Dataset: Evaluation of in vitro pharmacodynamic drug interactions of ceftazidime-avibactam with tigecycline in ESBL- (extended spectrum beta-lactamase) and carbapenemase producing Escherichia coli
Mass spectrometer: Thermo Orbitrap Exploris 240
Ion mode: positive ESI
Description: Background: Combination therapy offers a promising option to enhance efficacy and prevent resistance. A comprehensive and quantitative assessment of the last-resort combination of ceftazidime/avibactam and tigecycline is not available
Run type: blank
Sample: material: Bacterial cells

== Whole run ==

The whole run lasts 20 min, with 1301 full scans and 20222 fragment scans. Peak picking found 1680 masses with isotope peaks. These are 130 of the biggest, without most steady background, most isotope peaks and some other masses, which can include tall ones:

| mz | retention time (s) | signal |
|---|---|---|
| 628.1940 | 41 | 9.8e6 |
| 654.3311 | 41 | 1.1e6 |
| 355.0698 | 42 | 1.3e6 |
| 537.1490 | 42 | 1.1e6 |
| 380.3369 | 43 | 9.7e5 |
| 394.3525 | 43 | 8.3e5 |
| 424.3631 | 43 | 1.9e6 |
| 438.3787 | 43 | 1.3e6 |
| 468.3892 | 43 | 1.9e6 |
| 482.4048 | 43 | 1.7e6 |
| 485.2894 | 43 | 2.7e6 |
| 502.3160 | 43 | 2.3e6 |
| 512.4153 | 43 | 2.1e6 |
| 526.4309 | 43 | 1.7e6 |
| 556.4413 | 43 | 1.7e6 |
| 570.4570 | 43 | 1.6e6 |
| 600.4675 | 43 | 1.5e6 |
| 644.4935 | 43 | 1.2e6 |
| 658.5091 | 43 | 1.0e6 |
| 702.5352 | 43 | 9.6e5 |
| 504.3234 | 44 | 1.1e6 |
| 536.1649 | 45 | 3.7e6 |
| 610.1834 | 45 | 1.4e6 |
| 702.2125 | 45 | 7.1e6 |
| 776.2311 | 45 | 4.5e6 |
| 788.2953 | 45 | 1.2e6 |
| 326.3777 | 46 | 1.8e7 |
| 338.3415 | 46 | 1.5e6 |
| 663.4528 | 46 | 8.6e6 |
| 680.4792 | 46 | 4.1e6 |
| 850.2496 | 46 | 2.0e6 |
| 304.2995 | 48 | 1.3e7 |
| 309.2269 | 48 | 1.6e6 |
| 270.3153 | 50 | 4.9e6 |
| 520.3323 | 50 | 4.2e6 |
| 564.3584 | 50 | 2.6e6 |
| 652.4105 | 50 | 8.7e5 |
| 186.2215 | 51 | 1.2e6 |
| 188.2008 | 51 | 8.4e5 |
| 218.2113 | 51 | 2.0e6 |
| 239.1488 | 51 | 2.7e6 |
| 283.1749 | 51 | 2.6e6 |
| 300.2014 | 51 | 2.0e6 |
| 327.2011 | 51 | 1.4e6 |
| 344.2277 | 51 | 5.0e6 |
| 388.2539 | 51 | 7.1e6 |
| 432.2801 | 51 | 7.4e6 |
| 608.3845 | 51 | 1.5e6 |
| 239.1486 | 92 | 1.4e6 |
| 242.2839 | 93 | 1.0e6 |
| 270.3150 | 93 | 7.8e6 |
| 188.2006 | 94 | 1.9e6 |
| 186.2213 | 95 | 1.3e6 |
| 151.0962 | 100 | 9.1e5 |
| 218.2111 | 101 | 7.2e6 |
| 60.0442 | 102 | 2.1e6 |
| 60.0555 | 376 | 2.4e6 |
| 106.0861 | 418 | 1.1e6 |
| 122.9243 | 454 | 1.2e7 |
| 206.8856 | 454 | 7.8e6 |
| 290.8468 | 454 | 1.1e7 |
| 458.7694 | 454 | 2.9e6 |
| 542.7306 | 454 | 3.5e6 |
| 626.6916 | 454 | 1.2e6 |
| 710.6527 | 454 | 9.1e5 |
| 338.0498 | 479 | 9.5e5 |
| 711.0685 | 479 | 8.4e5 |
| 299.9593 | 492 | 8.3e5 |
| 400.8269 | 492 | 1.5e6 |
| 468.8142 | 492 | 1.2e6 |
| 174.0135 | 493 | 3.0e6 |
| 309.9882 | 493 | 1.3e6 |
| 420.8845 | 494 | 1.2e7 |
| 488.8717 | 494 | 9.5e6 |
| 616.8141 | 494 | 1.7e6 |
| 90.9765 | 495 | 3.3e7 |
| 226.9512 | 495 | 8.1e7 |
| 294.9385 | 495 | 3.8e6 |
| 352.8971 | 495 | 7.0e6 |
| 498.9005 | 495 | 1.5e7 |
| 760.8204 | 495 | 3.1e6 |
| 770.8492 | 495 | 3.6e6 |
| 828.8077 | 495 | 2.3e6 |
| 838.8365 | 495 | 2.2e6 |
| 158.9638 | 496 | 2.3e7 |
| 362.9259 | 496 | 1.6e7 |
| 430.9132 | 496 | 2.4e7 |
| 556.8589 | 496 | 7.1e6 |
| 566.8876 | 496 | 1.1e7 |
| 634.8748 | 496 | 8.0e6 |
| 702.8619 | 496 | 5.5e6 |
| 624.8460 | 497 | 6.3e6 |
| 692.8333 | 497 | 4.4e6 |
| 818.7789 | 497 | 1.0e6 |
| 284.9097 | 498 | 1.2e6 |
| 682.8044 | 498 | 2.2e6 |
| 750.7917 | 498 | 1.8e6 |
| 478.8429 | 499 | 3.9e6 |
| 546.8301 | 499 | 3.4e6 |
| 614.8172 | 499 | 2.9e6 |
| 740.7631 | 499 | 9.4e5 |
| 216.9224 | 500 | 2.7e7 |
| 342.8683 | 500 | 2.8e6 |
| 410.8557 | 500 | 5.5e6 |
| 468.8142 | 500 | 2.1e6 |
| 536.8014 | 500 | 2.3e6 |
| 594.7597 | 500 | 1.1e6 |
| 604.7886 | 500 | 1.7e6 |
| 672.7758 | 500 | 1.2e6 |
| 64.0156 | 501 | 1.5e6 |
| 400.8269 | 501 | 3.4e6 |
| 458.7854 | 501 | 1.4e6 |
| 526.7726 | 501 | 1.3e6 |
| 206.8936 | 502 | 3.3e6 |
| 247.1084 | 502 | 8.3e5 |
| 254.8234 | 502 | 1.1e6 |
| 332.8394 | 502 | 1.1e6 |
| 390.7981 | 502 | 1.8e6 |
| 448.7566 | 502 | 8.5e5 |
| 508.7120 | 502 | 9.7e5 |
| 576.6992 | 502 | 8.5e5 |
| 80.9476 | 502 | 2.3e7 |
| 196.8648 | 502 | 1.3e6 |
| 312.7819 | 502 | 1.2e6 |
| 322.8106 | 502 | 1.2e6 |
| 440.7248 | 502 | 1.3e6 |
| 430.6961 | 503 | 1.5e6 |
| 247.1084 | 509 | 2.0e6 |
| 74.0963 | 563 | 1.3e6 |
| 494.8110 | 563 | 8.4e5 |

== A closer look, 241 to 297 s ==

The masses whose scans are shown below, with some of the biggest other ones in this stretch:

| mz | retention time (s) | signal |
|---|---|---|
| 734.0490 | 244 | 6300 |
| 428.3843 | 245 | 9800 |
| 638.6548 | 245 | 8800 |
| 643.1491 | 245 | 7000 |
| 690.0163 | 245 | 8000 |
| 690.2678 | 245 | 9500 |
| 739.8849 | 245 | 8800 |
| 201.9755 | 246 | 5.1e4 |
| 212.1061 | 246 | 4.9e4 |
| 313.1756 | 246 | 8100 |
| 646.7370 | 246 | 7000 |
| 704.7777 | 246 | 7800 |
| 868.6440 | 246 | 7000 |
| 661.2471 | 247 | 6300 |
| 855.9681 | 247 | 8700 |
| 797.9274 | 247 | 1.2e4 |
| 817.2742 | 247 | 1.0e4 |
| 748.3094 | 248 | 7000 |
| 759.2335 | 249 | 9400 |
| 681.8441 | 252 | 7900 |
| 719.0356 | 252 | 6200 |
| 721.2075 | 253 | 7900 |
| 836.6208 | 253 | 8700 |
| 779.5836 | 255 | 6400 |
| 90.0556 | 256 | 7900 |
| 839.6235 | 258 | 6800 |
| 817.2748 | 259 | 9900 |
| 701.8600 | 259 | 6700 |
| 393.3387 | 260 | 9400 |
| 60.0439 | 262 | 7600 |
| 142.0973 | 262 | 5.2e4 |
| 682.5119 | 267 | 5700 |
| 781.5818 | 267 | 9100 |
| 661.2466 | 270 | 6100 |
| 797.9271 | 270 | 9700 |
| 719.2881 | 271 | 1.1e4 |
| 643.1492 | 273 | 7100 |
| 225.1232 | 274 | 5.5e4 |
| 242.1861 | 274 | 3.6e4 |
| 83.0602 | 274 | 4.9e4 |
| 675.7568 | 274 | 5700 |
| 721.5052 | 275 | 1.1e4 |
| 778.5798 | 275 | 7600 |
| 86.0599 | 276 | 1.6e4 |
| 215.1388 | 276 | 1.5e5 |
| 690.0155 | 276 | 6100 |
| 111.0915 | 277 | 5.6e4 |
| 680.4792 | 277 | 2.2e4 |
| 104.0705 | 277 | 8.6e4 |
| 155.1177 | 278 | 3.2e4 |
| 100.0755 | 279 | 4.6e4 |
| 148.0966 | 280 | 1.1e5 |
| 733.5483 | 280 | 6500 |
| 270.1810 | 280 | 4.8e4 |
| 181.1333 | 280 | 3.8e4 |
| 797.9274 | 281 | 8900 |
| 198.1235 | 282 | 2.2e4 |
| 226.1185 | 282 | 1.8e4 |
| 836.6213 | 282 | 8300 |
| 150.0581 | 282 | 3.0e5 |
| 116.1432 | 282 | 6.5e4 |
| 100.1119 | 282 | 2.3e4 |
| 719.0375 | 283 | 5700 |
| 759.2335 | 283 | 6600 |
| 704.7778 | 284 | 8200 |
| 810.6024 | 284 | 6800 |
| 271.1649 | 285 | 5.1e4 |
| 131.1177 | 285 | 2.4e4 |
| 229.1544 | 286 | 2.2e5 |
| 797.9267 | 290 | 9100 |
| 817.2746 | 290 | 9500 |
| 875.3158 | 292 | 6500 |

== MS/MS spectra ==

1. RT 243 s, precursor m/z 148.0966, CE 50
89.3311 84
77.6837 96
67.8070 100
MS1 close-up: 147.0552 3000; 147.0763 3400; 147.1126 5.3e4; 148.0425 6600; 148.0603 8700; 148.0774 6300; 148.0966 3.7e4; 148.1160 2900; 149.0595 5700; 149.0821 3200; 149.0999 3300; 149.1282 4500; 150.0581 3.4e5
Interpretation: Tentative composition C6H14NO3+. This ion alone may not settle the call. Much of the strong signal is not assigned to this ion.

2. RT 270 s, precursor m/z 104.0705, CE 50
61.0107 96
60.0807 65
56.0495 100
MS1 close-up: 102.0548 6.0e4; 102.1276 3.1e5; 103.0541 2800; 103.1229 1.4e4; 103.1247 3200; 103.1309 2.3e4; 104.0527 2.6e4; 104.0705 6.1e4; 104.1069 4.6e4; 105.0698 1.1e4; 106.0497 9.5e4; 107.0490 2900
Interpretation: Ion C4H10NO2+, likely [M+H]+ of C4H9NO2; structure open.
Annotated peaks: m/z 56.0495 C3H6N+; m/z 60.0807 C3H10N+

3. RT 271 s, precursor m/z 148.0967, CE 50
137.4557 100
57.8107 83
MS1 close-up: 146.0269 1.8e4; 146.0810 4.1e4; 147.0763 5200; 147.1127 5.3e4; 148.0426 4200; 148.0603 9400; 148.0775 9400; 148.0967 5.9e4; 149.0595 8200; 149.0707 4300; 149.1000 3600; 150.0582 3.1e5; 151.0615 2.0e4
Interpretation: The ion is C6H14NO3+. A better scan would help confirm this. Much of the strong signal is not assigned to this ion.

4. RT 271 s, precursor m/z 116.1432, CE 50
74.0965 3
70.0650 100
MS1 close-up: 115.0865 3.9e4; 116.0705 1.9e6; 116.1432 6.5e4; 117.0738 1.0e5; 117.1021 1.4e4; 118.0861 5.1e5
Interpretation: Tentative composition C7H18N+. Much of the strong signal is not assigned to this ion. The spectrum may be mixed.

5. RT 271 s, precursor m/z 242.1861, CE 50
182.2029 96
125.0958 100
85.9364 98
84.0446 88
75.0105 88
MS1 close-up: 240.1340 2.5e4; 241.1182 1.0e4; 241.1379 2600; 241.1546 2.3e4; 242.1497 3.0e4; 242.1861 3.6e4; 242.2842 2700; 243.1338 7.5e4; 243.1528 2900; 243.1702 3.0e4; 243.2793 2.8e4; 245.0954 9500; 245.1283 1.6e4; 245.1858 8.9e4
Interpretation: The ion is C12H24N3O2+. A better scan would help confirm this.
Candidates for C12H23N3O2 [M+H]+, with the chance of each: 3-(4-aminobutyl)-6-(2-methylpropyl)piperazine-2,5-dione, CC(C)CC1NC(=O)C(CCCCN)NC1=O, p=33%; 3-(4-aminobutyl)-6-[(2S)-butan-2-yl]piperazine-2,5-dione, CCC(C)C1NC(=O)C(CCCCN)NC1=O (in silico), p=8%; something else, p=59%
Annotated peaks: m/z 84.0446 C4H6NO+; m/z 125.0958 C8H13O+

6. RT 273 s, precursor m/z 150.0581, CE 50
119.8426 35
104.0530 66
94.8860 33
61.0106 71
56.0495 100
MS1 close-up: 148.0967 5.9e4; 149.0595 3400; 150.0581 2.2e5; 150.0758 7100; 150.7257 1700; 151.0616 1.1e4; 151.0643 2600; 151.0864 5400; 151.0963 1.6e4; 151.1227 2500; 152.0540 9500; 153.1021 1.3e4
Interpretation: Ion C5H12NO2S+, likely [M+H]+ of C5H11NO2S; structure open.
Candidates for C5H11NO2S [M+H]+, with the chance of each: Methionine, CSCCC(N)C(=O)O, p=32%; something else, p=68%
Annotated peaks: m/z 56.0495 C3H6N+; m/z 61.0106 C2H5S+; m/z 104.0530 C4H10NS+

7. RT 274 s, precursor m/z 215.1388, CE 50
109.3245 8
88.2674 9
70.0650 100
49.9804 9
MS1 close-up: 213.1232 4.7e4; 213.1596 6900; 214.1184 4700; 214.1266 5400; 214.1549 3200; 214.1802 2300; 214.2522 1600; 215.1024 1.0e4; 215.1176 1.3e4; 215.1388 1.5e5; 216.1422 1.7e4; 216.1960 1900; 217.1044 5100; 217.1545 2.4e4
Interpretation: [M+H]+ of C10H18N2O3; probably H-Pro-Val-OH, CC(C)C(NC(=O)C1CCCN1)C(=O)O or a near isomer. A better scan would help confirm this.
Annotated peaks: m/z 70.0650 C4H8N+

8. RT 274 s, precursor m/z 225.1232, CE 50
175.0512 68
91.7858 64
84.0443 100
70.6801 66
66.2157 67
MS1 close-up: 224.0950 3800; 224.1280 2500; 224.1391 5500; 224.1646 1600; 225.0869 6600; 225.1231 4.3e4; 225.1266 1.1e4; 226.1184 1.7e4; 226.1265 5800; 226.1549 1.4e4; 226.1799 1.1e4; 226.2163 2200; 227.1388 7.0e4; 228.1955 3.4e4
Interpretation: The ion is C11H17N2O3+. A better scan would help confirm this. Much of the strong signal is not assigned to this ion.

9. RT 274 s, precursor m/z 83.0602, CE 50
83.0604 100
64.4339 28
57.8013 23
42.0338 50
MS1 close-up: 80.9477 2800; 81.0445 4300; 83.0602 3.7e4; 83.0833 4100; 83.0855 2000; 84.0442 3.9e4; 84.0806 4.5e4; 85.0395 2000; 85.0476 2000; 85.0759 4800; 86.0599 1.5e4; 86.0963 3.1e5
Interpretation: The ion is C4H7N2+. A better scan would help confirm this.

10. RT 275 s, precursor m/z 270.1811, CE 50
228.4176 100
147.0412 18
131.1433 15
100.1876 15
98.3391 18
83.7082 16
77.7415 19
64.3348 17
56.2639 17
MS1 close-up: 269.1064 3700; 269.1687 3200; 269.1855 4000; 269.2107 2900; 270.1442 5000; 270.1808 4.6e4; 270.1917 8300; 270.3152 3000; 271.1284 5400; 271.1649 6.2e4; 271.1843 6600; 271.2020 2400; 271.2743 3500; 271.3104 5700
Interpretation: The ion is C13H24N3O3+. A better scan would help confirm this. Much of the strong signal is not assigned to this ion.

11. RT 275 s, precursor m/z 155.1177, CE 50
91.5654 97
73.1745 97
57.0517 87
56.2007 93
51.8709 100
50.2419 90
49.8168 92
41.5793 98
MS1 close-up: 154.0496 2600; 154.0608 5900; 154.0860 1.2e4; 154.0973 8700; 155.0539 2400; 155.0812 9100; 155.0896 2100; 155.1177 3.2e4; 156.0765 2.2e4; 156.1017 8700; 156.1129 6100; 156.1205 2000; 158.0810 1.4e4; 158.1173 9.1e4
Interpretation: The ion is C8H15N2O+. A better scan would help confirm this. Much of the strong signal is not assigned to this ion.

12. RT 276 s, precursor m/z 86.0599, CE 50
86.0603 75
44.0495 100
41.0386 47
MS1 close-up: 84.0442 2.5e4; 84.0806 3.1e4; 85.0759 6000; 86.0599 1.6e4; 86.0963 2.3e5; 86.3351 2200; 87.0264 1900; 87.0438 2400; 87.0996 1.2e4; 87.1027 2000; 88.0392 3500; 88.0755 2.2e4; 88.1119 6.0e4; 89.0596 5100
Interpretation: Ion C4H8NO+, likely [M+H]+ of C4H7NO; structure open. A better scan would help confirm this. The spectrum may be mixed.
Candidates for C4H7NO [M+H]+, with the chance of each: pyrrolidin-3-one, O=C1CCNC1, p=9%; 2-methylazetidin-3-one, CC1NCC1=O, p=3%; something else, p=88%
Annotated peaks: m/z 41.0386 C3H5+; m/z 44.0495 C2H6N+; m/z 86.0603 C4H8NO+ (precursor)

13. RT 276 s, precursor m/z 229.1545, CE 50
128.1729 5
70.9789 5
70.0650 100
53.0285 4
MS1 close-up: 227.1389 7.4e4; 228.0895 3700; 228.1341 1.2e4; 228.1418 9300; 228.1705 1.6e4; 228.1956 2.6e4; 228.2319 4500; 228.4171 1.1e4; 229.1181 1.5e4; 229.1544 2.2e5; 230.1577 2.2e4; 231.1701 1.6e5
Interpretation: Tentative composition C11H21N2O3+.
Annotated peaks: m/z 70.0650 C4H8N+

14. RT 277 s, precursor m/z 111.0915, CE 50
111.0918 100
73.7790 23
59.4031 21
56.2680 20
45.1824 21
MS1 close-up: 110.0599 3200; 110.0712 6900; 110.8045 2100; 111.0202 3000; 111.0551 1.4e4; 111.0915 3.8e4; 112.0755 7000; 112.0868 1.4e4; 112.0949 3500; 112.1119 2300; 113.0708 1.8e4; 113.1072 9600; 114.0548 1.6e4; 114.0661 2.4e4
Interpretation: The ion is C6H11N2+. This ion alone may not settle the call.

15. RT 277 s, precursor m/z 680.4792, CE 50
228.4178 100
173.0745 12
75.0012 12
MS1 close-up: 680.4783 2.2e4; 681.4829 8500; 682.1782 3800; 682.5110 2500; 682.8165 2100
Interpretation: The ion is C42H67NO4P+. This ion alone may not settle the call. Much of the strong signal is not assigned to this ion.

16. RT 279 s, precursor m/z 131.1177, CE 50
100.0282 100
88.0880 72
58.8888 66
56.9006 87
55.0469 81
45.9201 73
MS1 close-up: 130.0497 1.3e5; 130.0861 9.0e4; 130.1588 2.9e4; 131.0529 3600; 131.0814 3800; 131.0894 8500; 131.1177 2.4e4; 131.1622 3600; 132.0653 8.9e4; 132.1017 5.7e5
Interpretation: Tentative composition C6H15N2O+. Much of the strong signal is not assigned to this ion.

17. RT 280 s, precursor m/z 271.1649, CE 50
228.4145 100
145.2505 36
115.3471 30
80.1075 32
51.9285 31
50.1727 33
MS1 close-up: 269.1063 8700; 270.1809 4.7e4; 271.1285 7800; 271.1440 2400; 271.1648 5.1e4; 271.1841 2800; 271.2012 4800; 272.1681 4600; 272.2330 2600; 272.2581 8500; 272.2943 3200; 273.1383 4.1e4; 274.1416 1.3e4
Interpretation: Tentative composition C13H23N2O4+. This ion alone may not settle the call. Much of the strong signal is not assigned to this ion.

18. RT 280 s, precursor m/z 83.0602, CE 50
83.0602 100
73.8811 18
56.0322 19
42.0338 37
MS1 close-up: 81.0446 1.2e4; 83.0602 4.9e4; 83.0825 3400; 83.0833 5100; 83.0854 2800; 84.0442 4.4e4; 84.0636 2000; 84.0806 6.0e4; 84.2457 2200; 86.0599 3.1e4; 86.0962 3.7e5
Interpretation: The ion is C4H7N2+.
Annotated peaks: m/z 42.0338 C2H4N+; m/z 83.0602 C4H7N2+ (precursor)

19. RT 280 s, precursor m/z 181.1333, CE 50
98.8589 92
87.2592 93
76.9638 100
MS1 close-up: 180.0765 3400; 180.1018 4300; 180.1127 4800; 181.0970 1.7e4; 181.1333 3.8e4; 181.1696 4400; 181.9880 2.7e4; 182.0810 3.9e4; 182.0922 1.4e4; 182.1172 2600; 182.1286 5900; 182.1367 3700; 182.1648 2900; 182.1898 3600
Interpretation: The ion is C10H17N2O+. Possibly formed in the source. Much of the strong signal is not assigned to this ion.

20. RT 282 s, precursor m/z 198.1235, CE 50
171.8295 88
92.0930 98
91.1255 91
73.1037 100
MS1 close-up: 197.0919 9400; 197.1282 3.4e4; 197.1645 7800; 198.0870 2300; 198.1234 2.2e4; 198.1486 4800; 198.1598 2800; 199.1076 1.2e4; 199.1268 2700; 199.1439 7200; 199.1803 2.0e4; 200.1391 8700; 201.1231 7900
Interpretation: Tentative composition C9H16N3O2+. This ion alone may not settle the call. Much of the strong signal is not assigned to this ion.

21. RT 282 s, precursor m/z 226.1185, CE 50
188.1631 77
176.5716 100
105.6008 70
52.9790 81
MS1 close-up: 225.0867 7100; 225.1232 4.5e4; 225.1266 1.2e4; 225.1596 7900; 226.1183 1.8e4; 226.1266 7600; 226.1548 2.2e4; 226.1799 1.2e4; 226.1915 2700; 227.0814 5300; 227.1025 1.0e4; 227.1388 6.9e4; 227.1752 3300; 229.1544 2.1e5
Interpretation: Tentative composition C10H16N3O3+. This ion alone may not settle the call. Much of the strong signal is not assigned to this ion. The spectrum may be mixed.

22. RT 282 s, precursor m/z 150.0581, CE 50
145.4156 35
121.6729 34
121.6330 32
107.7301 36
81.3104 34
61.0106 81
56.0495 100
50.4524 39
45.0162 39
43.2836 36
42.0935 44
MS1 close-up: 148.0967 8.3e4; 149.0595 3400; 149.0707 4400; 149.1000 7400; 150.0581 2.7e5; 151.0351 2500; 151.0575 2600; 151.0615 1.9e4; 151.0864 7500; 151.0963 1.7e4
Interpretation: Ion C5H12NO2S+, likely [M+H]+ of C5H11NO2S; structure open. Much of the strong signal is not assigned to this ion.

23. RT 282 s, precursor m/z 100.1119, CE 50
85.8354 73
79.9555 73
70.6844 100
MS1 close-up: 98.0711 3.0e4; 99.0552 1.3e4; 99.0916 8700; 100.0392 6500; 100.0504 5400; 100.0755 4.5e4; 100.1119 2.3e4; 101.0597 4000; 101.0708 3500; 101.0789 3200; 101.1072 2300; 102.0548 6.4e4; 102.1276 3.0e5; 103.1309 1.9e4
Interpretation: Tentative composition C6H14N+. Possibly formed in the source. The spectrum may be mixed.

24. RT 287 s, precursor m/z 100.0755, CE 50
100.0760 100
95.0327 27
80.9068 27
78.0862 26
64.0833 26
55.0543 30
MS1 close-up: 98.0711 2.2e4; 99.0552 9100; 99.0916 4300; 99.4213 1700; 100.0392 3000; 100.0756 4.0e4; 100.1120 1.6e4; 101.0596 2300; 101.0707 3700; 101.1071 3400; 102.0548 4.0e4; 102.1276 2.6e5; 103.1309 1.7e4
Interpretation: The ion is C5H10NO+.

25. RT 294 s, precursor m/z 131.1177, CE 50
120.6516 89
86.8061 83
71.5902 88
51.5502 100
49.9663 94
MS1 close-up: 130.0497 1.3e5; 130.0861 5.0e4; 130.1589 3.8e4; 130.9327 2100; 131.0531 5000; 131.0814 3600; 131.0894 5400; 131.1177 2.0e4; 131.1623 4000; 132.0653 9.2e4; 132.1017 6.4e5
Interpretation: The ion is C6H15N2O+. A better scan would help confirm this. Much of the strong signal is not assigned to this ion. The spectrum may be mixed.

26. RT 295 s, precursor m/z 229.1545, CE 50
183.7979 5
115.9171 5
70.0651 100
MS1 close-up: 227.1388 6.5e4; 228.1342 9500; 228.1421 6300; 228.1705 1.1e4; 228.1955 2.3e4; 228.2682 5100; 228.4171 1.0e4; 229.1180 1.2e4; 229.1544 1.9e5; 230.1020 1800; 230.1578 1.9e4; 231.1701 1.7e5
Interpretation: Tentative composition C11H21N2O3+.
Annotated peaks: m/z 70.0651 C4H8N+

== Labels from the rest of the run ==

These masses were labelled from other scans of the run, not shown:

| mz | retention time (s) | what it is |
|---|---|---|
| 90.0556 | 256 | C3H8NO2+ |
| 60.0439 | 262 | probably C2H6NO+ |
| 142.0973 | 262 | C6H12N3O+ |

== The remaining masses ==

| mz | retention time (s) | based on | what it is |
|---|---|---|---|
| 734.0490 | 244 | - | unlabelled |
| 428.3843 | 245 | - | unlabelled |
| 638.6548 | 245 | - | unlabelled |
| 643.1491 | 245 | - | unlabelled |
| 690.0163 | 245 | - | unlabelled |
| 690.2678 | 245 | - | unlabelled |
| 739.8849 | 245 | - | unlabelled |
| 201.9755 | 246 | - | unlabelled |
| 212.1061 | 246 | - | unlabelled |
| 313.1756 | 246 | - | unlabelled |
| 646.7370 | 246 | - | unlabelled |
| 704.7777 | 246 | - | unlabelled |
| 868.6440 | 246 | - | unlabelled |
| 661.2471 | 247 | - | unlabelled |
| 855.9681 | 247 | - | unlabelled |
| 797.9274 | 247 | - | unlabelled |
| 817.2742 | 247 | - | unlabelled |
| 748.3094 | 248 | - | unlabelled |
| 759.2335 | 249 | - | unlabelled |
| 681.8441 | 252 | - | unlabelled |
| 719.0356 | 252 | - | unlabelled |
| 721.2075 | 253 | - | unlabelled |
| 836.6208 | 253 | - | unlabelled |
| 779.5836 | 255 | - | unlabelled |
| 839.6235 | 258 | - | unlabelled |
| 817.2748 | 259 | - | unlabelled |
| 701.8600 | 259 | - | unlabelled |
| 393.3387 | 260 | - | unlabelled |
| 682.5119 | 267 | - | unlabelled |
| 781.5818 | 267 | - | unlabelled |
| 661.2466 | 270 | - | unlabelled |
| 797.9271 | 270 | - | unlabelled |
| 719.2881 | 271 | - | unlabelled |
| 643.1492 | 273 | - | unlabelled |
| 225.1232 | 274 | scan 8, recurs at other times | probably C11H17N2O3+ (the spectrum may be mixed) (perhaps background, or a peak's tail) |
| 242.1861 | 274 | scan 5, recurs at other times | probably C12H24N3O2+ (perhaps background, or a peak's tail) |
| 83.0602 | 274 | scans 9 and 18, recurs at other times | probably C4H7N2+ (perhaps background, or a peak's tail) |
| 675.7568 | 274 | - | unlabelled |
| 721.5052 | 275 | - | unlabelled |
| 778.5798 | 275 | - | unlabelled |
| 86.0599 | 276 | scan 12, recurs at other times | probably C4H7NO [M+H]+ (the spectrum may be mixed) (perhaps background, or a peak's tail) |
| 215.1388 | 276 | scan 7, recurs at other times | likely H-Pro-Val-OH or an isomer, C10H18N2O3 [M+H]+ (perhaps background, or a peak's tail) |
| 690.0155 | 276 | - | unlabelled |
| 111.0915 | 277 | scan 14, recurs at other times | probably C6H11N2+ (perhaps background, or a peak's tail) |
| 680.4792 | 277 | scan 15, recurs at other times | probably C42H67NO4P+ (the spectrum may be mixed) (perhaps background, or a peak's tail) |
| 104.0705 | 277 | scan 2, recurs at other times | probably C4H9NO2 [M+H]+ (perhaps background, or a peak's tail) |
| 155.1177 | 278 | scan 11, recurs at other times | probably C8H15N2O+ (the spectrum may be mixed) (perhaps background, or a peak's tail) |
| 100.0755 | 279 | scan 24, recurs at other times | probably C5H10NO+ (perhaps background, or a peak's tail) |
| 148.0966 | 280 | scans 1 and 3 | tentatively C6H14NO3+ (the spectrum may be mixed) |
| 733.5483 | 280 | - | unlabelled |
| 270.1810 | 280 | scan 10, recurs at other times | probably C13H24N3O3+ (the spectrum may be mixed) (perhaps background, or a peak's tail) |
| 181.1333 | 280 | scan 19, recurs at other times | probably C10H17N2O+ (the spectrum may be mixed) (perhaps background, or a peak's tail) |
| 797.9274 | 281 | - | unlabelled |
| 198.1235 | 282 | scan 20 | tentatively C9H16N3O2+ (the spectrum may be mixed) |
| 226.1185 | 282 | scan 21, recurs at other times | tentatively C10H16N3O3+ (the spectrum may be mixed) (perhaps background, or a peak's tail) |
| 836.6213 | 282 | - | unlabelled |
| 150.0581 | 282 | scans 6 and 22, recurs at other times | probably C5H11NO2S [M+H]+ (perhaps background, or a peak's tail) |
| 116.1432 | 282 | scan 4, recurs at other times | tentatively C7H18N+ (the spectrum may be mixed) (perhaps background, or a peak's tail) |
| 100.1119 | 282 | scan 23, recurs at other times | tentatively C6H14N+ (the spectrum may be mixed) (perhaps background, or a peak's tail) |
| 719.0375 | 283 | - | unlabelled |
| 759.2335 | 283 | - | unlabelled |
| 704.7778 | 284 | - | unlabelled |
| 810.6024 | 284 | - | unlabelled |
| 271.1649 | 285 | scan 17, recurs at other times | tentatively C13H23N2O4+ (the spectrum may be mixed) (perhaps background, or a peak's tail) |
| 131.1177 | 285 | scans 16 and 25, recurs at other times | tentatively C6H15N2O+ (the spectrum may be mixed) (perhaps background, or a peak's tail) |
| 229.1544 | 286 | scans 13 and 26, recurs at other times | tentatively C11H21N2O3+ (perhaps background, or a peak's tail) |
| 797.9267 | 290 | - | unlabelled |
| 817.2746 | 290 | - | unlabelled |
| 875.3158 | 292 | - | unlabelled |